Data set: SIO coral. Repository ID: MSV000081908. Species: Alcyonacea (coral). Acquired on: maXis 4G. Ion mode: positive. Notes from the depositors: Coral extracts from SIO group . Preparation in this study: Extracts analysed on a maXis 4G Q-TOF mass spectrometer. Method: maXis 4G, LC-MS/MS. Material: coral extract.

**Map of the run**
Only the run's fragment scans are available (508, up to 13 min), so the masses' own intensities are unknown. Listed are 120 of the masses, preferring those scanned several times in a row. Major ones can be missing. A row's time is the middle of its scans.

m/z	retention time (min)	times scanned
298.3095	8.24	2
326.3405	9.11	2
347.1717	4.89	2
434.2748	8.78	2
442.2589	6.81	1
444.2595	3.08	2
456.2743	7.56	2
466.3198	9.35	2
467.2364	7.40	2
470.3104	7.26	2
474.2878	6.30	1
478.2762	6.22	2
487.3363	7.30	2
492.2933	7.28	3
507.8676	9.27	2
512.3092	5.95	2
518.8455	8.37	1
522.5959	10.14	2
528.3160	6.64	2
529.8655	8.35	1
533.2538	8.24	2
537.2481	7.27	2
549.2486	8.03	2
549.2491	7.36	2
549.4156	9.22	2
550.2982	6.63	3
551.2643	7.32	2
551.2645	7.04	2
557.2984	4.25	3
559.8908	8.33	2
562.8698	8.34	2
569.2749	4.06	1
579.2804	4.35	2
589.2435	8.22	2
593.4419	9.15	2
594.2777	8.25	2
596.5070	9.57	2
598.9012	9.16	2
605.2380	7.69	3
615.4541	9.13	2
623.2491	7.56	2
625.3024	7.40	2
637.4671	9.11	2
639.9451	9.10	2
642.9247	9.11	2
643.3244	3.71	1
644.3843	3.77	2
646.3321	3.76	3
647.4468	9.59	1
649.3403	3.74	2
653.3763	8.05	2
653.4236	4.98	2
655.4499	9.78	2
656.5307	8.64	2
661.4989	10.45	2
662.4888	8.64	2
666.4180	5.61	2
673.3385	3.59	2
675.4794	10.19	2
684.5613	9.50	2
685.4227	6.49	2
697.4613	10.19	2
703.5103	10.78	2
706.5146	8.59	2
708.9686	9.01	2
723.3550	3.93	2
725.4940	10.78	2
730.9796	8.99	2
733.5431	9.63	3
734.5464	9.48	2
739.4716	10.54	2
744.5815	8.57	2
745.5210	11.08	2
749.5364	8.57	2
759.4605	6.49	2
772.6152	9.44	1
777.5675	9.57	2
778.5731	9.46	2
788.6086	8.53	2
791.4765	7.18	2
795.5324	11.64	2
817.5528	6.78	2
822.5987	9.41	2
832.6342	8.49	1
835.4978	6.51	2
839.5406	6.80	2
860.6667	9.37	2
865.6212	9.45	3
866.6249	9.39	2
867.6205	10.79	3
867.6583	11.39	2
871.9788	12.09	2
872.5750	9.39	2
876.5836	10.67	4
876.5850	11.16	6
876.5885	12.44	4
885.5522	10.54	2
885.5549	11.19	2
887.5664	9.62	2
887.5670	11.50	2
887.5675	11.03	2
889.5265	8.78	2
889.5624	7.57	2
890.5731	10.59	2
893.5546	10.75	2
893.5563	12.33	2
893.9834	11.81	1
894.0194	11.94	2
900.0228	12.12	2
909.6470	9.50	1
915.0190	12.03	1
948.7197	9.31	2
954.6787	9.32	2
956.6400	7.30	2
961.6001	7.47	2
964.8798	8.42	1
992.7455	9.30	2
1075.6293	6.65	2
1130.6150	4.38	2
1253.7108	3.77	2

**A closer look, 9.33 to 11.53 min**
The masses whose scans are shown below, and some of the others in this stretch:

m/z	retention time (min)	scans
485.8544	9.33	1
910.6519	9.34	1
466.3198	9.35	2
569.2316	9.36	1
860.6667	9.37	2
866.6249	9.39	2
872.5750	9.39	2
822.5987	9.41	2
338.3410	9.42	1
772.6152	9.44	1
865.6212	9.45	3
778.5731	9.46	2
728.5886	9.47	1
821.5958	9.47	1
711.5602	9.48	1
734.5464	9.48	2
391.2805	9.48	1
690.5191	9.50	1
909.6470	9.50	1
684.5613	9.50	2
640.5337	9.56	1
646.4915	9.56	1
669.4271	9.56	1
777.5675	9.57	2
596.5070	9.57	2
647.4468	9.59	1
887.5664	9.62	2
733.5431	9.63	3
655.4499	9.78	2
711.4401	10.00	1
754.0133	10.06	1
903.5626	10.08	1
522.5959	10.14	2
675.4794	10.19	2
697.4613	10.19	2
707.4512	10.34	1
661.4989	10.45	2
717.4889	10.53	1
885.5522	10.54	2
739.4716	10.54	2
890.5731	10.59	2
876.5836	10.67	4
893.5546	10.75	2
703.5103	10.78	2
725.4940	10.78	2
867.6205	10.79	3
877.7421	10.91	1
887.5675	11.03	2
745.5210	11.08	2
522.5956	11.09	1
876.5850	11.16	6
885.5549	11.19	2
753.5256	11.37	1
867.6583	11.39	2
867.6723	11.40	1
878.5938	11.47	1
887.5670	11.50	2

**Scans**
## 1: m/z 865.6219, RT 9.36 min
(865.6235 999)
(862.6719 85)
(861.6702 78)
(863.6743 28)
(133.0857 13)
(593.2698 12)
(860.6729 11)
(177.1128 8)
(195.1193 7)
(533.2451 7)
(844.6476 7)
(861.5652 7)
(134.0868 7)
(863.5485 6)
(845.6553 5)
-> Best ion formula, uncertain: C44H90NaO14+. Another ion of the same compound would help confirm this.

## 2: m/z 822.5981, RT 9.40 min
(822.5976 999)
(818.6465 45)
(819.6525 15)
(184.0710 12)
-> Best ion formula, uncertain: C47H85NO8P+.

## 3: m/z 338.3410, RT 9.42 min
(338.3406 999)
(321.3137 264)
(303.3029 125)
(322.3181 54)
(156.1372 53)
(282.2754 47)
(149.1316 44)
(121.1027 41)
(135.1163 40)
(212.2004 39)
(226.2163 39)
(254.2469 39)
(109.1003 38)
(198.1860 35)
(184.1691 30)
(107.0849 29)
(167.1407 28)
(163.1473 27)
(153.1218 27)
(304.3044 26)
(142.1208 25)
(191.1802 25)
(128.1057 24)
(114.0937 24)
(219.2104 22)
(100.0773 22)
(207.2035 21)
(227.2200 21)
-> C22H44NO+; most likely C22H43NO as [M+H]+. No structure assigned. Class: Fatty Acyls.
Fragment ions: m/z 107.0849 C8H11+; m/z 109.1003 C8H13+; m/z 128.1057 C7H14NO+; m/z 135.1163 C10H15+; m/z 149.1316 C11H17+; m/z 156.1372 C9H18NO+; m/z 163.1473 C12H19+; m/z 184.1691 C11H22NO+; m/z 212.2004 C13H26NO+; m/z 226.2163 C14H28NO+; m/z 254.2469 C16H32NO+ (loss of C6H12); m/z 303.3029 C22H39+ (loss of H2O + NH3); m/z 321.3137 C22H41O+ (loss of NH3); m/z 338.3406 C22H44NO+ precursor

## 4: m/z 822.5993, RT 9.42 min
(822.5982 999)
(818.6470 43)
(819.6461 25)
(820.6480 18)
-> Best ion formula, uncertain: C47H85NO8P+. This scan alone may not settle the call.

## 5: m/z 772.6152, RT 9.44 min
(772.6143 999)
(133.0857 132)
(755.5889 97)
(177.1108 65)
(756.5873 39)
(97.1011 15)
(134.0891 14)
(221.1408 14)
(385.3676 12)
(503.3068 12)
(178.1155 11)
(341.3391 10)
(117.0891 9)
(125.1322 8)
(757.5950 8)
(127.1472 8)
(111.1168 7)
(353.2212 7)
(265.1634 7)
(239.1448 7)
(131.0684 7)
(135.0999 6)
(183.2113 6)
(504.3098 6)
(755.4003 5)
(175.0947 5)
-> C40H86NO12+; most likely C40H82O12 as [M+NH4]+. No structure assigned. Class: Organooxygen compounds.
Fragment ions: m/z 97.1011 C7H13+; m/z 111.1168 C8H15+; m/z 125.1322 C9H17+; m/z 127.1472 C9H19+; m/z 133.0857 C6H13O3+; m/z 177.1108 C8H17O4+; m/z 221.1408 C13H19NO2+•; m/z 265.1634 C12H25O6+; m/z 341.3391 C22H45O2+; m/z 385.3676 C24H49O3+; m/z 503.3068 C22H47O12+; m/z 755.5889 C40H83O12+ (loss of NH3); m/z 772.6143 C40H86NO12+ precursor
Chance of each structure for C40H82O12 [M+NH4]+: 45% CCCCCCCCCCCCCCCCCCOCCOCCOCCOCCOCCOCCOCCOCCOCCOCCOCCO; 55% other

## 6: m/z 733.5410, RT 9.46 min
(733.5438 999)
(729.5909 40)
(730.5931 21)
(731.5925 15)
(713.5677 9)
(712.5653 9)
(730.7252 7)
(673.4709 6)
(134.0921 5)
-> The ion is C38H78NaO11+. Another ion of the same compound would help confirm this.

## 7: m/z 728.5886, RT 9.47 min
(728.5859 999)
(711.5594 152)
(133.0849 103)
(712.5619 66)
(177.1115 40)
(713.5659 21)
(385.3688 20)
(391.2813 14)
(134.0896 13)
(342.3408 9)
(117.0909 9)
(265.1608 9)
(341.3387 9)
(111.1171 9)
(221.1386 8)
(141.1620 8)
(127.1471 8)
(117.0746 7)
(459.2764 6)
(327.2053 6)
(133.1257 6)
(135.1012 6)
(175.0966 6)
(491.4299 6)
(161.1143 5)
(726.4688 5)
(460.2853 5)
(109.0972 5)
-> Tentatively CCCCCCCCCCCCCCCCCCOCCOCCOCCOCCOCCOCCOCCOCCOCCOCCO or a related isomer (C38H78O11, [M+NH4]+). Class: Organooxygen compounds.
Fragment ions: m/z 111.1171 C8H15+; m/z 117.0909 C6H13O2+; m/z 127.1471 C9H19+; m/z 341.3387 C22H45O2+; m/z 385.3688 C27H47N+•; m/z 391.2813 C24H39O4+; m/z 459.2764 C20H43O11+; m/z 711.5594 C38H79O11+ (loss of NH3); m/z 728.5859 C38H82NO11+ precursor
Chance of each structure for C38H78O11 [M+NH4]+: 38% CCCCCCCCCCCCCCCCCCOCCOCCOCCOCCOCCOCCOCCOCCOCCOCCO; 62% other

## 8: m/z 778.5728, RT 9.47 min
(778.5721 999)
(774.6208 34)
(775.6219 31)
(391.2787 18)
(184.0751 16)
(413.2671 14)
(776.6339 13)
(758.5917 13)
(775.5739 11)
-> Best ion formula, uncertain: C45H81NO7P+.

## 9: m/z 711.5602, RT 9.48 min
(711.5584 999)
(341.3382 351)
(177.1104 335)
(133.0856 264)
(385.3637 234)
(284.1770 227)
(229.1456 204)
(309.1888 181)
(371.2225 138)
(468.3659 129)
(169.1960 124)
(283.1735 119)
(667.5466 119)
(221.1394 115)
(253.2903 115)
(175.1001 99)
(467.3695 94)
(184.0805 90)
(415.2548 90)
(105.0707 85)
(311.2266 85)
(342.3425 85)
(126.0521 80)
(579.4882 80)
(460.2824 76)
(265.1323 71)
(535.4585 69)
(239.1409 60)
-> Appears at about the same time as scan 7, and the two masses fit one molecule, C38H78O11, as [M+NH4]+ there and [M+H]+ here. The ion is then C38H79O11+.

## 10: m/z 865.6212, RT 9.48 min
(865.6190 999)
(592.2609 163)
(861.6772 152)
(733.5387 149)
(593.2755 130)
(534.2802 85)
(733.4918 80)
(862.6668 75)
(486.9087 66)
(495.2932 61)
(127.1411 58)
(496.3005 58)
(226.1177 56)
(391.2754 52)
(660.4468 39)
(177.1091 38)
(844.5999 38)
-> Best ion formula, uncertain: C44H90NaO14+. Another ion of the same compound would help confirm this.

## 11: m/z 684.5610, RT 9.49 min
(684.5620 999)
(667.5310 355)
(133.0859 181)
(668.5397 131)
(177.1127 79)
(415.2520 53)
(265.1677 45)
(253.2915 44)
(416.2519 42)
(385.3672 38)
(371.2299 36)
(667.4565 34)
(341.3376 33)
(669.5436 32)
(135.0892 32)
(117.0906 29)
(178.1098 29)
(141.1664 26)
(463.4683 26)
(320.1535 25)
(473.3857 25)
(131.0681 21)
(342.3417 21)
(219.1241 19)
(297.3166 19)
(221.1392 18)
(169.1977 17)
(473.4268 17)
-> Best ion formula, uncertain: C36H78NO10+. The call may need more than this one scan.
Fragment ions: m/z 117.0906 C6H13O2+; m/z 265.1677 C15H23NO3+•; m/z 415.2520 C18H39O10+; m/z 667.5310 C36H75O10+ (loss of NH3); m/z 684.5620 C36H78NO10+ precursor
Chance of each structure for C36H74O10 [M+NH4]+: 22% CCCCCCCCCCCCCCCCCCOCCOCCOCCOCCOCCOCCOCCOCCOCCO; 78% other

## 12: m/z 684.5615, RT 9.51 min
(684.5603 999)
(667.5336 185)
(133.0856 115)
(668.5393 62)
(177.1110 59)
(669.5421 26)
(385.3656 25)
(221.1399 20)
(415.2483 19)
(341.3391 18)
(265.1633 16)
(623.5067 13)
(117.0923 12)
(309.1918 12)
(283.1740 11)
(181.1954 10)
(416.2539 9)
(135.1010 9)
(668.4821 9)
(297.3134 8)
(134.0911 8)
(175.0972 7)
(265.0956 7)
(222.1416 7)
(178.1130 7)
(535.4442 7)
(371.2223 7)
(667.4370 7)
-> C36H78NO10+; most likely C36H74O10 as [M+NH4]+. No structure assigned. Class: Organooxygen compounds.
Fragment ions: m/z 135.1010 C6H15O3+; m/z 181.1954 C13H25+; m/z 265.1633 C12H25O6+; m/z 283.1740 C12H27O7+; m/z 297.3134 C20H41O+; m/z 341.3391 C22H45O2+; m/z 623.5067 C34H71O9+ (loss of C2H7NO); m/z 667.5336 C36H75O10+ (loss of NH3); m/z 684.5603 C36H78NO10+ precursor
Chance of each structure for C36H74O10 [M+NH4]+: 50% CCCCCCCCCCCCCCCCCCOCCOCCOCCOCCOCCOCCOCCOCCOCCO; 50% other

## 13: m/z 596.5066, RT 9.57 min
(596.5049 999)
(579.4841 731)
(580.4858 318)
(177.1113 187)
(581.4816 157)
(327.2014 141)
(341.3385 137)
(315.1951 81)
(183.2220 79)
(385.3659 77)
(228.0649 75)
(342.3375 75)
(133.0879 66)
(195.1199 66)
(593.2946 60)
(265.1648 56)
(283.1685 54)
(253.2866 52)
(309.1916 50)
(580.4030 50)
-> C32H70NO8+; most likely C32H66O8 as [M+NH4]+. No structure assigned. Class: Organooxygen compounds.
Fragment ions: m/z 265.1648 C12H25O6+; m/z 327.2014 C14H31O8+; m/z 579.4841 C32H67O8+ (loss of NH3); m/z 596.5049 C32H70NO8+ precursor
Chance of each structure for C32H66O8 [M+NH4]+: 46% CCCCCCCCCCCCCCCCCCOCCOCCOCCOCCOCCOCCOCCO; 54% other

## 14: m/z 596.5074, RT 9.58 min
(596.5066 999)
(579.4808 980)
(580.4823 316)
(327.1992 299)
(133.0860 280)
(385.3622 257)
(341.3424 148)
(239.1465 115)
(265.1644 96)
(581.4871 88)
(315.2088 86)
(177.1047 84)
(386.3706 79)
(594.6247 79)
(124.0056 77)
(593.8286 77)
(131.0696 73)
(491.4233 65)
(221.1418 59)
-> C32H70NO8+; most likely C32H66O8 as [M+NH4]+. No structure assigned. Class: Organooxygen compounds.
Fragment ions: m/z 131.0696 C6H11O3+; m/z 265.1644 C12H25O6+; m/z 327.1992 C14H31O8+; m/z 579.4808 C32H67O8+ (loss of NH3); m/z 596.5066 C32H70NO8+ precursor
Chance of each structure for C32H66O8 [M+NH4]+: 46% CCCCCCCCCCCCCCCCCCOCCOCCOCCOCCOCCOCCOCCO; 54% other

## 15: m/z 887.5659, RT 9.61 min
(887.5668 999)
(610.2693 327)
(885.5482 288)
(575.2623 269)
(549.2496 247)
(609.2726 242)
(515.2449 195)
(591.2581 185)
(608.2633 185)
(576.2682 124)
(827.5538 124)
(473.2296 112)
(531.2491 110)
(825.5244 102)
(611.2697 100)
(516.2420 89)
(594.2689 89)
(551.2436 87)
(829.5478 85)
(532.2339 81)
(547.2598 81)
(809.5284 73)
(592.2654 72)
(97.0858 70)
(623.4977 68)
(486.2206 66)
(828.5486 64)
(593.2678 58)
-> Best ion formula, uncertain: C55H75N4O6+. This scan alone may not settle the call.
Fragment ions: m/z 486.2206 C37H28N+; m/z 515.2449 C33H31N4O2+; m/z 532.2339 C34H32N2O4+•; m/z 547.2598 C35H35N2O4+; m/z 549.2496 C33H33N4O4+; m/z 551.2436 C35H35O6+; m/z 575.2623 C35H35N4O4+; m/z 591.2581 C35H35N4O5+; m/z 592.2654 C37H38NO6+; m/z 594.2689 C36H38N2O6+•; m/z 608.2633 C35H36N4O6+•; m/z 809.5284 C50H71N3O6+•; m/z 825.5244 C53H69N4O4+ (loss of C2H6O2); m/z 827.5538 C54H73N3O4+•; m/z 828.5486 C53H72N4O4+•; m/z 829.5478 C54H73N2O5+ (loss of CH2N2O); m/z 887.5668 C55H75N4O6+ precursor
Chance of each structure for C55H74N4O6 [M+H]+: 9% Bacteriochlorophyll B, CC=C1c2cc3[nH]c4c(c3C)C(=O)C(C(=O)OC)c4c3nc(cc4[nH]c(cc(n2)C1C)c(C(C)=O)c4C)C(C)C3CCC(=O)OCC=C(C)CCCC(C)CCCC(C)CCCC(C)C; 3% CC=C1c2cc3[nH]c4c(c3C)C(=O)C(C(=O)OC)=c4c3nc(cc4[nH]c(cc(n2)C1C)c(=C(C)O)c4C)C(C)C3CCC(=O)OCC=C(C)CCCC(C)CCCC(C)CCCC(C)C; 3% CCC1=C(C)c2cc3[nH]c(cc4nc(c5c6[nH]c(cc1n2)c(C)c6C(=O)C5C(=O)OC)C(CCC(=O)OCC=C(C)CCCC(C)CCCC(C)CCCC(C)C)C4C)c(C)c3C(C)=O; 3% C=Cc1c2[nH]c(c1C)C=C1NC(=C3c4[nH]c(c(C)c4C(=O)C3C(=O)OC)C=c3[nH]c(c(C=O)c3CC)=C2)C(CCC(=O)OCC=C(C)CCCC(C)CCCC(C)CCCC(C)C)C1C; 82% other

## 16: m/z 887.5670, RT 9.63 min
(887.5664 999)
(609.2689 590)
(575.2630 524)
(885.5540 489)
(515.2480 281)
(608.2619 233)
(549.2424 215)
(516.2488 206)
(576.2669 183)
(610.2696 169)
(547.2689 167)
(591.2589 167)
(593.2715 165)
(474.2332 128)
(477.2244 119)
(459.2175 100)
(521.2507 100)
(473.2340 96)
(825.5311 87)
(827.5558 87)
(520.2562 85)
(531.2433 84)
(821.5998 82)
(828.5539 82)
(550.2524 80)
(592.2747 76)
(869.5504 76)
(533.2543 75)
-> Best ion formula, uncertain: C55H75N4O6+. This scan alone may not settle the call.
Fragment ions: m/z 474.2332 C37H30+•; m/z 520.2562 C33H34N3O3+; m/z 533.2543 C33H33N4O3+; m/z 547.2689 C34H35N4O3+; m/z 575.2630 C35H35N4O4+; m/z 591.2589 C35H35N4O5+; m/z 593.2715 C35H37N4O5+; m/z 608.2619 C35H36N4O6+•; m/z 609.2689 C35H37N4O6+; m/z 825.5311 C53H69N4O4+ (loss of C2H6O2); m/z 827.5558 C54H73N3O4+•; m/z 869.5504 C55H73N4O5+ (loss of H2O); m/z 887.5664 C55H75N4O6+ precursor
Chance of each structure for C55H74N4O6 [M+H]+: 9% Bacteriochlorophyll B, CC=C1c2cc3[nH]c4c(c3C)C(=O)C(C(=O)OC)c4c3nc(cc4[nH]c(cc(n2)C1C)c(C(C)=O)c4C)C(C)C3CCC(=O)OCC=C(C)CCCC(C)CCCC(C)CCCC(C)C; 3% CC=C1c2cc3[nH]c4c(c3C)C(=O)C(C(=O)OC)=c4c3nc(cc4[nH]c(cc(n2)C1C)c(=C(C)O)c4C)C(C)C3CCC(=O)OCC=C(C)CCCC(C)CCCC(C)CCCC(C)C; 3% CCC1=C(C)c2cc3[nH]c(cc4nc(c5c6[nH]c(cc1n2)c(C)c6C(=O)C5C(=O)OC)C(CCC(=O)OCC=C(C)CCCC(C)CCCC(C)CCCC(C)C)C4C)c(C)c3C(C)=O; 3% C=Cc1c2[nH]c(c1C)C=C1NC(=C3c4[nH]c(c(C)c4C(=O)C3C(=O)OC)C=c3[nH]c(c(C=O)c3CC)=C2)C(CCC(=O)OCC=C(C)CCCC(C)CCCC(C)CCCC(C)C)C1C; 82% other

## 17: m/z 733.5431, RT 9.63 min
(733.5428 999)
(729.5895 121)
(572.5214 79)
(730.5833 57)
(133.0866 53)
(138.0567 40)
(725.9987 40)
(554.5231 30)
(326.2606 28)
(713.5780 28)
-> Best ion formula, uncertain: C38H78NaO11+. Another ion of the same compound would help confirm this.

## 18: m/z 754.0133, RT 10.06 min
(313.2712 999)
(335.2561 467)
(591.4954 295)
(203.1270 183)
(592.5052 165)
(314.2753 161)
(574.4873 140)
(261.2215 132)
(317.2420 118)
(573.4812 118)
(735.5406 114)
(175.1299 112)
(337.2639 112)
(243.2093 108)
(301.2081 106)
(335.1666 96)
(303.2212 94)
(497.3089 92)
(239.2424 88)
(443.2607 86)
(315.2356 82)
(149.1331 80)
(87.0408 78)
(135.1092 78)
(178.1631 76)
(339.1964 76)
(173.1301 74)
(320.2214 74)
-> Formula: undetermined. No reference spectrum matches.

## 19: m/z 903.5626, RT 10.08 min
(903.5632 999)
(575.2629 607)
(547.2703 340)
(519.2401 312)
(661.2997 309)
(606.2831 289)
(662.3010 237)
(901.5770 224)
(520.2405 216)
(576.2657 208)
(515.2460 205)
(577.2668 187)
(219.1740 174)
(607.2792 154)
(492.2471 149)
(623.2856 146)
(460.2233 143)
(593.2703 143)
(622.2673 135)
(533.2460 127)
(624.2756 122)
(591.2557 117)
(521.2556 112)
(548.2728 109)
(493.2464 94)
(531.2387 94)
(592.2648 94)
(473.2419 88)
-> Best ion formula, uncertain: C55H75N4O7+. The call may need more than this one scan.
Fragment ions: m/z 219.1740 C15H23O+; m/z 473.2419 C29H33N2O4+; m/z 492.2471 C28H34N3O5+; m/z 493.2464 C32H33N2O3+; m/z 515.2460 C26H35N4O7+; m/z 519.2401 C32H31N4O3+; m/z 520.2405 C29H34N3O6+; m/z 521.2556 C32H33N4O3+; m/z 547.2703 C34H35N4O3+; m/z 575.2629 C35H35N4O4+; m/z 591.2557 C35H35N4O5+; m/z 592.2648 C37H38NO6+; m/z 606.2831 C38H40NO6+; m/z 607.2792 C37H39N2O6+; m/z 622.2673 C37H38N2O7+•; m/z 623.2856 C36H39N4O6+; m/z 661.2997 C39H41N4O6+; m/z 903.5632 C55H75N4O7+ precursor

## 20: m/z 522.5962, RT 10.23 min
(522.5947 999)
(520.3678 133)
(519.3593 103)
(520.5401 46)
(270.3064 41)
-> The ion is C36H76N+.

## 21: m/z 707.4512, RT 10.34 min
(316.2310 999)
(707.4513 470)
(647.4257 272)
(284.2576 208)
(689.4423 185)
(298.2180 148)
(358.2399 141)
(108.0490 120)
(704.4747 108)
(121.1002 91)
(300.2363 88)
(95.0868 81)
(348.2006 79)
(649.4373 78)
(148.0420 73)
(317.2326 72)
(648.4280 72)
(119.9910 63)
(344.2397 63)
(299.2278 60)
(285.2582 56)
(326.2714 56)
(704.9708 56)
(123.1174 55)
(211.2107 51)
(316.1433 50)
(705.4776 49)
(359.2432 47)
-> Mass differences fit H2O to 689.4423. By mass alone: 121.1002 C9H13+. Formula: undetermined. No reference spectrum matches.

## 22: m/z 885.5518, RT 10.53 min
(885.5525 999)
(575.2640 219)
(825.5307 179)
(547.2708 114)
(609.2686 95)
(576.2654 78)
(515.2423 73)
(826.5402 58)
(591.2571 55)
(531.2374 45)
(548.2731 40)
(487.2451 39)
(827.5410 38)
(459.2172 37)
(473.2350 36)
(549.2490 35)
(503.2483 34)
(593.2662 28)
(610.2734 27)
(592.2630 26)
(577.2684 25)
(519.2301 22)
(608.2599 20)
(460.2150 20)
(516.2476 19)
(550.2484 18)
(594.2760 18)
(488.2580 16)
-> Best ion formula, uncertain: C55H73N4O6+. This scan alone may not settle the call.
Fragment ions: m/z 473.2350 C33H31NO2+•; m/z 488.2580 C34H34NO2+; m/z 531.2374 C33H31N4O3+; m/z 547.2708 C34H35N4O3+; m/z 549.2490 C33H33N4O4+; m/z 575.2640 C35H35N4O4+; m/z 591.2571 C35H35N4O5+; m/z 609.2686 C35H37N4O6+; m/z 825.5307 C53H69N4O4+ (loss of C2H4O2); m/z 827.5410 C53H71N4O4+ (loss of C2H2O2); m/z 885.5525 C55H73N4O6+ precursor

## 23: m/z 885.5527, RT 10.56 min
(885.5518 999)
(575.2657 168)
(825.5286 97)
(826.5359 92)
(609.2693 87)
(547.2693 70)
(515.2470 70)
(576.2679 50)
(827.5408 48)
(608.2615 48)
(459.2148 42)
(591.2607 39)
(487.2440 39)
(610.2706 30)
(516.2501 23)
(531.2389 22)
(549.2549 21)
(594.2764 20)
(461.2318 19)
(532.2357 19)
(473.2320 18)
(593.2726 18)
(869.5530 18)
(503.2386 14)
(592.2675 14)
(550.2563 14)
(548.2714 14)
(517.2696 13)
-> Best ion formula, uncertain: C55H73N4O6+.
Fragment ions: m/z 487.2440 C31H35O5+; m/z 503.2386 C31H35O6+; m/z 531.2389 C33H31N4O3+; m/z 532.2357 C34H32N2O4+•; m/z 547.2693 C34H35N4O3+; m/z 550.2563 C35H36NO5+; m/z 575.2657 C35H35N4O4+; m/z 591.2607 C35H35N4O5+; m/z 592.2675 C37H38NO6+; m/z 593.2726 C35H37N4O5+; m/z 594.2764 C41H38O4+•; m/z 608.2615 C35H36N4O6+•; m/z 609.2693 C35H37N4O6+; m/z 825.5286 C53H69N4O4+ (loss of C2H4O2); m/z 827.5408 C53H71N4O4+ (loss of C2H2O2); m/z 885.5518 C55H73N4O6+ precursor
Chance of each structure for C55H72N4O6 [M+H]+: 6% CCC1c2cc3[nH]c4c(c3C)C(=O)C(C(=O)OC)=c4c3nc(cc4[nH]c(cc(n2)C1C)c(=C(C)O)c4C)C(C)C3CCC(=O)OCC=C(C)CCCC(C)CCC=C(C)CCC=C(C)C; 4% CC=C1c2cc3[nH]c4c(c5nc(cc6[nH]c(cc(n2)C1C)c(C(C)=O)c6C)C(C)C5CCC(=O)OCC=C(C)CCCC(C)CCCC(C)CCC=C(C)C)C(C(=O)OC)=C(O)c4c3C; 4% CC=C1c2cc3[nH]c4c(c3C)C(=O)C(C(=O)OC)=c4c3nc(cc4[nH]c(cc(n2)C1C)c(=C(C)O)c4C)C(C)C3CCC(=O)OCC=C(C)CCCC(C)CCCC(C)CCC=C(C)C; 86% other

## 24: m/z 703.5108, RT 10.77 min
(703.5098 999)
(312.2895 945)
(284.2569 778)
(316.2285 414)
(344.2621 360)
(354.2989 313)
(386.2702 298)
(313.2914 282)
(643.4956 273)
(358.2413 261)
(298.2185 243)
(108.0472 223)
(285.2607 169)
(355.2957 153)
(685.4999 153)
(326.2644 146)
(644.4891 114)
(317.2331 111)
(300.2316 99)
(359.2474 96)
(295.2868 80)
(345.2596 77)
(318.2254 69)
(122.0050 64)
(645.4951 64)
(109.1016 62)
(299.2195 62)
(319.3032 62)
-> Mass differences fit H2O to 685.4999. By mass alone: 109.1016 C8H13+. Formula: undetermined. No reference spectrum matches.

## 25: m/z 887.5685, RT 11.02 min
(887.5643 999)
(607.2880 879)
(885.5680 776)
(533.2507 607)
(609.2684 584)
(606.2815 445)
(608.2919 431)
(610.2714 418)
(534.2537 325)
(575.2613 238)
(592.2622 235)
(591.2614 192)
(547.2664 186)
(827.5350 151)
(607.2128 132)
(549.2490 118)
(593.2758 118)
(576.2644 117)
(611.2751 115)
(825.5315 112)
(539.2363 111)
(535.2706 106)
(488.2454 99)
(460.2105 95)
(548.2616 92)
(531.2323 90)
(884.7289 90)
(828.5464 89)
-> Best ion formula, uncertain: C55H75N4O6+.
Fragment ions: m/z 460.2105 C28H30NO5+; m/z 488.2454 C33H32N2O2+•; m/z 531.2323 C30H33N3O6+•; m/z 535.2706 C33H35N4O3+; m/z 548.2616 C30H36N4O6+•; m/z 549.2490 C33H33N4O4+; m/z 575.2613 C35H35N4O4+; m/z 591.2614 C35H35N4O5+; m/z 593.2758 C35H37N4O5+; m/z 606.2815 C38H40NO6+; m/z 607.2880 C36H39N4O5+; m/z 609.2684 C35H37N4O6+; m/z 825.5315 C53H69N4O4+ (loss of C2H6O2); m/z 827.5350 C54H71N2O5+ (loss of CH4N2O); m/z 887.5643 C55H75N4O6+ precursor

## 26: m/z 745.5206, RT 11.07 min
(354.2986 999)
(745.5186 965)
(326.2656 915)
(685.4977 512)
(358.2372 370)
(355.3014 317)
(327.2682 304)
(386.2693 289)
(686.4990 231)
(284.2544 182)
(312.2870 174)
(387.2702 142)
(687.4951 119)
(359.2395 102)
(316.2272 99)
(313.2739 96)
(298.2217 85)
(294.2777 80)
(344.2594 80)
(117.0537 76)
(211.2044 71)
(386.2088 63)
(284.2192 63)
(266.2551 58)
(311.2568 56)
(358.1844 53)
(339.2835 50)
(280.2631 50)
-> Mass differences fit C2H4O2 to 685.4977. By mass alone: 117.0537 C5H9O3+. Formula: undetermined. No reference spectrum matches.

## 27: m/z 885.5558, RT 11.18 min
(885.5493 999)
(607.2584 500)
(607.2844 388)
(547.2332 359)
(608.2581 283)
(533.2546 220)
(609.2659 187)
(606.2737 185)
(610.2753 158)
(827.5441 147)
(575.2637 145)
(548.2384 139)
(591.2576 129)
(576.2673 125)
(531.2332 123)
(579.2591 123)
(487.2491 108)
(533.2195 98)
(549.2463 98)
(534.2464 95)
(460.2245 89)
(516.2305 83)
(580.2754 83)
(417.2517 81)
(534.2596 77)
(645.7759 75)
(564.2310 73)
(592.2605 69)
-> C55H73N4O6+; most likely C55H72N4O6 as [M+H]+. No structure assigned. Class: Tetrapyrroles and derivatives. This scan alone may not settle the call.
Fragment ions: m/z 417.2517 C27H33N2O2+; m/z 460.2245 C32H30NO2+; m/z 487.2491 C32H31N4O+; m/z 516.2305 C35H32O4+•; m/z 531.2332 C30H33N3O6+•; m/z 533.2195 C32H29N4O4+; m/z 533.2546 C33H33N4O3+; m/z 534.2464 C29H34N4O6+•; m/z 547.2332 C33H31N4O4+; m/z 549.2463 C33H33N4O4+; m/z 575.2637 C35H35N4O4+; m/z 579.2591 C34H35N4O5+; m/z 591.2576 C35H35N4O5+; m/z 606.2737 C37H38N2O6+•; m/z 608.2581 C35H36N4O6+•; m/z 609.2659 C35H37N4O6+; m/z 610.2753 C35H38N4O6+•; m/z 827.5441 C53H71N4O4+ (loss of C2H2O2); m/z 885.5493 C55H73N4O6+ precursor

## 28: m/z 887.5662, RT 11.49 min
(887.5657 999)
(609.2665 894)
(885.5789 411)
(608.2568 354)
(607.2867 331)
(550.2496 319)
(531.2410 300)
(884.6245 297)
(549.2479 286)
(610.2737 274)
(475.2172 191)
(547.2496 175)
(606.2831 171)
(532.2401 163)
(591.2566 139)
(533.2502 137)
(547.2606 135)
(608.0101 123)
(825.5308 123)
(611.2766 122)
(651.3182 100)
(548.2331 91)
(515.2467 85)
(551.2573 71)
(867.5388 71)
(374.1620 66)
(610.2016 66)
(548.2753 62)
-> C55H75N4O6+; most likely C55H74N4O6 as [M+H]+. No structure assigned. Class: Tetrapyrroles and derivatives.
Fragment ions: m/z 475.2172 C35H27N2+; m/z 531.2410 C35H33NO4+•; m/z 532.2401 C30H34N3O6+; m/z 549.2479 C33H33N4O4+; m/z 591.2566 C35H35N4O5+; m/z 606.2831 C38H40NO6+; m/z 607.2867 C36H39N4O5+; m/z 609.2665 C35H37N4O6+; m/z 610.2737 C35H38N4O6+•; m/z 651.3182 C38H43N4O6+; m/z 825.5308 C53H69N4O4+ (loss of C2H6O2); m/z 887.5657 C55H75N4O6+ precursor
Chance of each structure for C55H74N4O6 [M+H]+: 20% Bacteriochlorophyll B, CC=C1c2cc3[nH]c4c(c3C)C(=O)C(C(=O)OC)c4c3nc(cc4[nH]c(cc(n2)C1C)c(C(C)=O)c4C)C(C)C3CCC(=O)OCC=C(C)CCCC(C)CCCC(C)CCCC(C)C; 6% C=Cc1c2[nH]c(c1C)C=C1NC(=C3c4[nH]c(c(C)c4C(=O)C3C(=O)OC)C=c3[nH]c(c(C=O)c3CC)=C2)C(CCC(=O)OCC=C(C)CCCC(C)CCCC(C)CCCC(C)C)C1C; 74% other

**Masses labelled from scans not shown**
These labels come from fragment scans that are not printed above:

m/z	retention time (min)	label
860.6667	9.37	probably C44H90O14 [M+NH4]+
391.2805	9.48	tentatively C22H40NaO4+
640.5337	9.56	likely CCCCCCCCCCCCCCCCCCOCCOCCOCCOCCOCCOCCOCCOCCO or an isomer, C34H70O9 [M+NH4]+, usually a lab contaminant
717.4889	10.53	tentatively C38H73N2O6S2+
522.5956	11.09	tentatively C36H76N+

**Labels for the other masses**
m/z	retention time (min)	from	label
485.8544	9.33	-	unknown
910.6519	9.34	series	probably an ethoxylated polymer, one of a series with steps of C2H4O
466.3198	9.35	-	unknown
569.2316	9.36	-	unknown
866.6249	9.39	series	probably an ethoxylated polymer, one of a series with steps of C2H4O
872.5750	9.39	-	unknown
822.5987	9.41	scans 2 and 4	tentatively C47H85NO8P+, in a PEG-type series, so probably a contaminant
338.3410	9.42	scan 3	probably C22H43NO [M+H]+
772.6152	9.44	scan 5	probably C40H82O12 [M+NH4]+
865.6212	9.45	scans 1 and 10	tentatively C44H90NaO14+
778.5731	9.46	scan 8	tentatively C45H81NO7P+, in a PEG-type series, so probably a contaminant
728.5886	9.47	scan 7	tentatively CCCCCCCCCCCCCCCCCCOCCOCCOCCOCCOCCOCCOCCOCCOCCOCCO or an isomer, C38H78O11 [M+NH4]+, usually a lab contaminant
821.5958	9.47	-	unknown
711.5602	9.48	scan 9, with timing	probably [M+H]+ of the molecule that gives 728.5886 (C38H78O11), usually a lab contaminant
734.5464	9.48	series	probably an ethoxylated polymer, one of a series with steps of C2H4O
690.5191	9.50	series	probably an ethoxylated polymer, one of a series with steps of C2H4O
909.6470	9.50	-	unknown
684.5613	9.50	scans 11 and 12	probably C36H74O10 [M+NH4]+
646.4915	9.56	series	probably an ethoxylated polymer, one of a series with steps of C2H4O
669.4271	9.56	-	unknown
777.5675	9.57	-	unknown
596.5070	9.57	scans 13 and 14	probably C32H66O8 [M+NH4]+
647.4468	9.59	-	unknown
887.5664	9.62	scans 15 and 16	tentatively C55H75N4O6+
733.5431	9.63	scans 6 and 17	probably C38H78NaO11+
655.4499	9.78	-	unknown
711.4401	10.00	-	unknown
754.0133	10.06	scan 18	unknown
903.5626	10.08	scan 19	tentatively C55H75N4O7+
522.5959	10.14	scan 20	probably C36H76N+
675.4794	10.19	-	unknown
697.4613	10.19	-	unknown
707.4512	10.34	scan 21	unknown
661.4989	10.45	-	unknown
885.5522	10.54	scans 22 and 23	tentatively C55H73N4O6+
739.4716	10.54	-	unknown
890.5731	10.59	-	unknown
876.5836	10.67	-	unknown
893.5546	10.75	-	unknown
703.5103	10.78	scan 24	unknown
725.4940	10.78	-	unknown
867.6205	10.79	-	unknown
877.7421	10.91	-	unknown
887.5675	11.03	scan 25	tentatively C55H75N4O6+
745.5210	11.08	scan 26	unknown
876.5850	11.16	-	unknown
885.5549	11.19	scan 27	probably C55H72N4O6 [M+H]+
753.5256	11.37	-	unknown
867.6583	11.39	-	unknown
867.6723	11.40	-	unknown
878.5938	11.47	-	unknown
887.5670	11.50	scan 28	probably C55H74N4O6 [M+H]+

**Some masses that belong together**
- At 9.47 min, 2 masses probably come from one molecule, tentatively CCCCCCCCCCCCCCCCCCOCCOCCOCCOCCOCCOCCOCCOCCOCCOCCO or an isomer (C38H78O11), usually a lab contaminant: 728.5886 [M+NH4]+ and 711.5602 [M+H]+.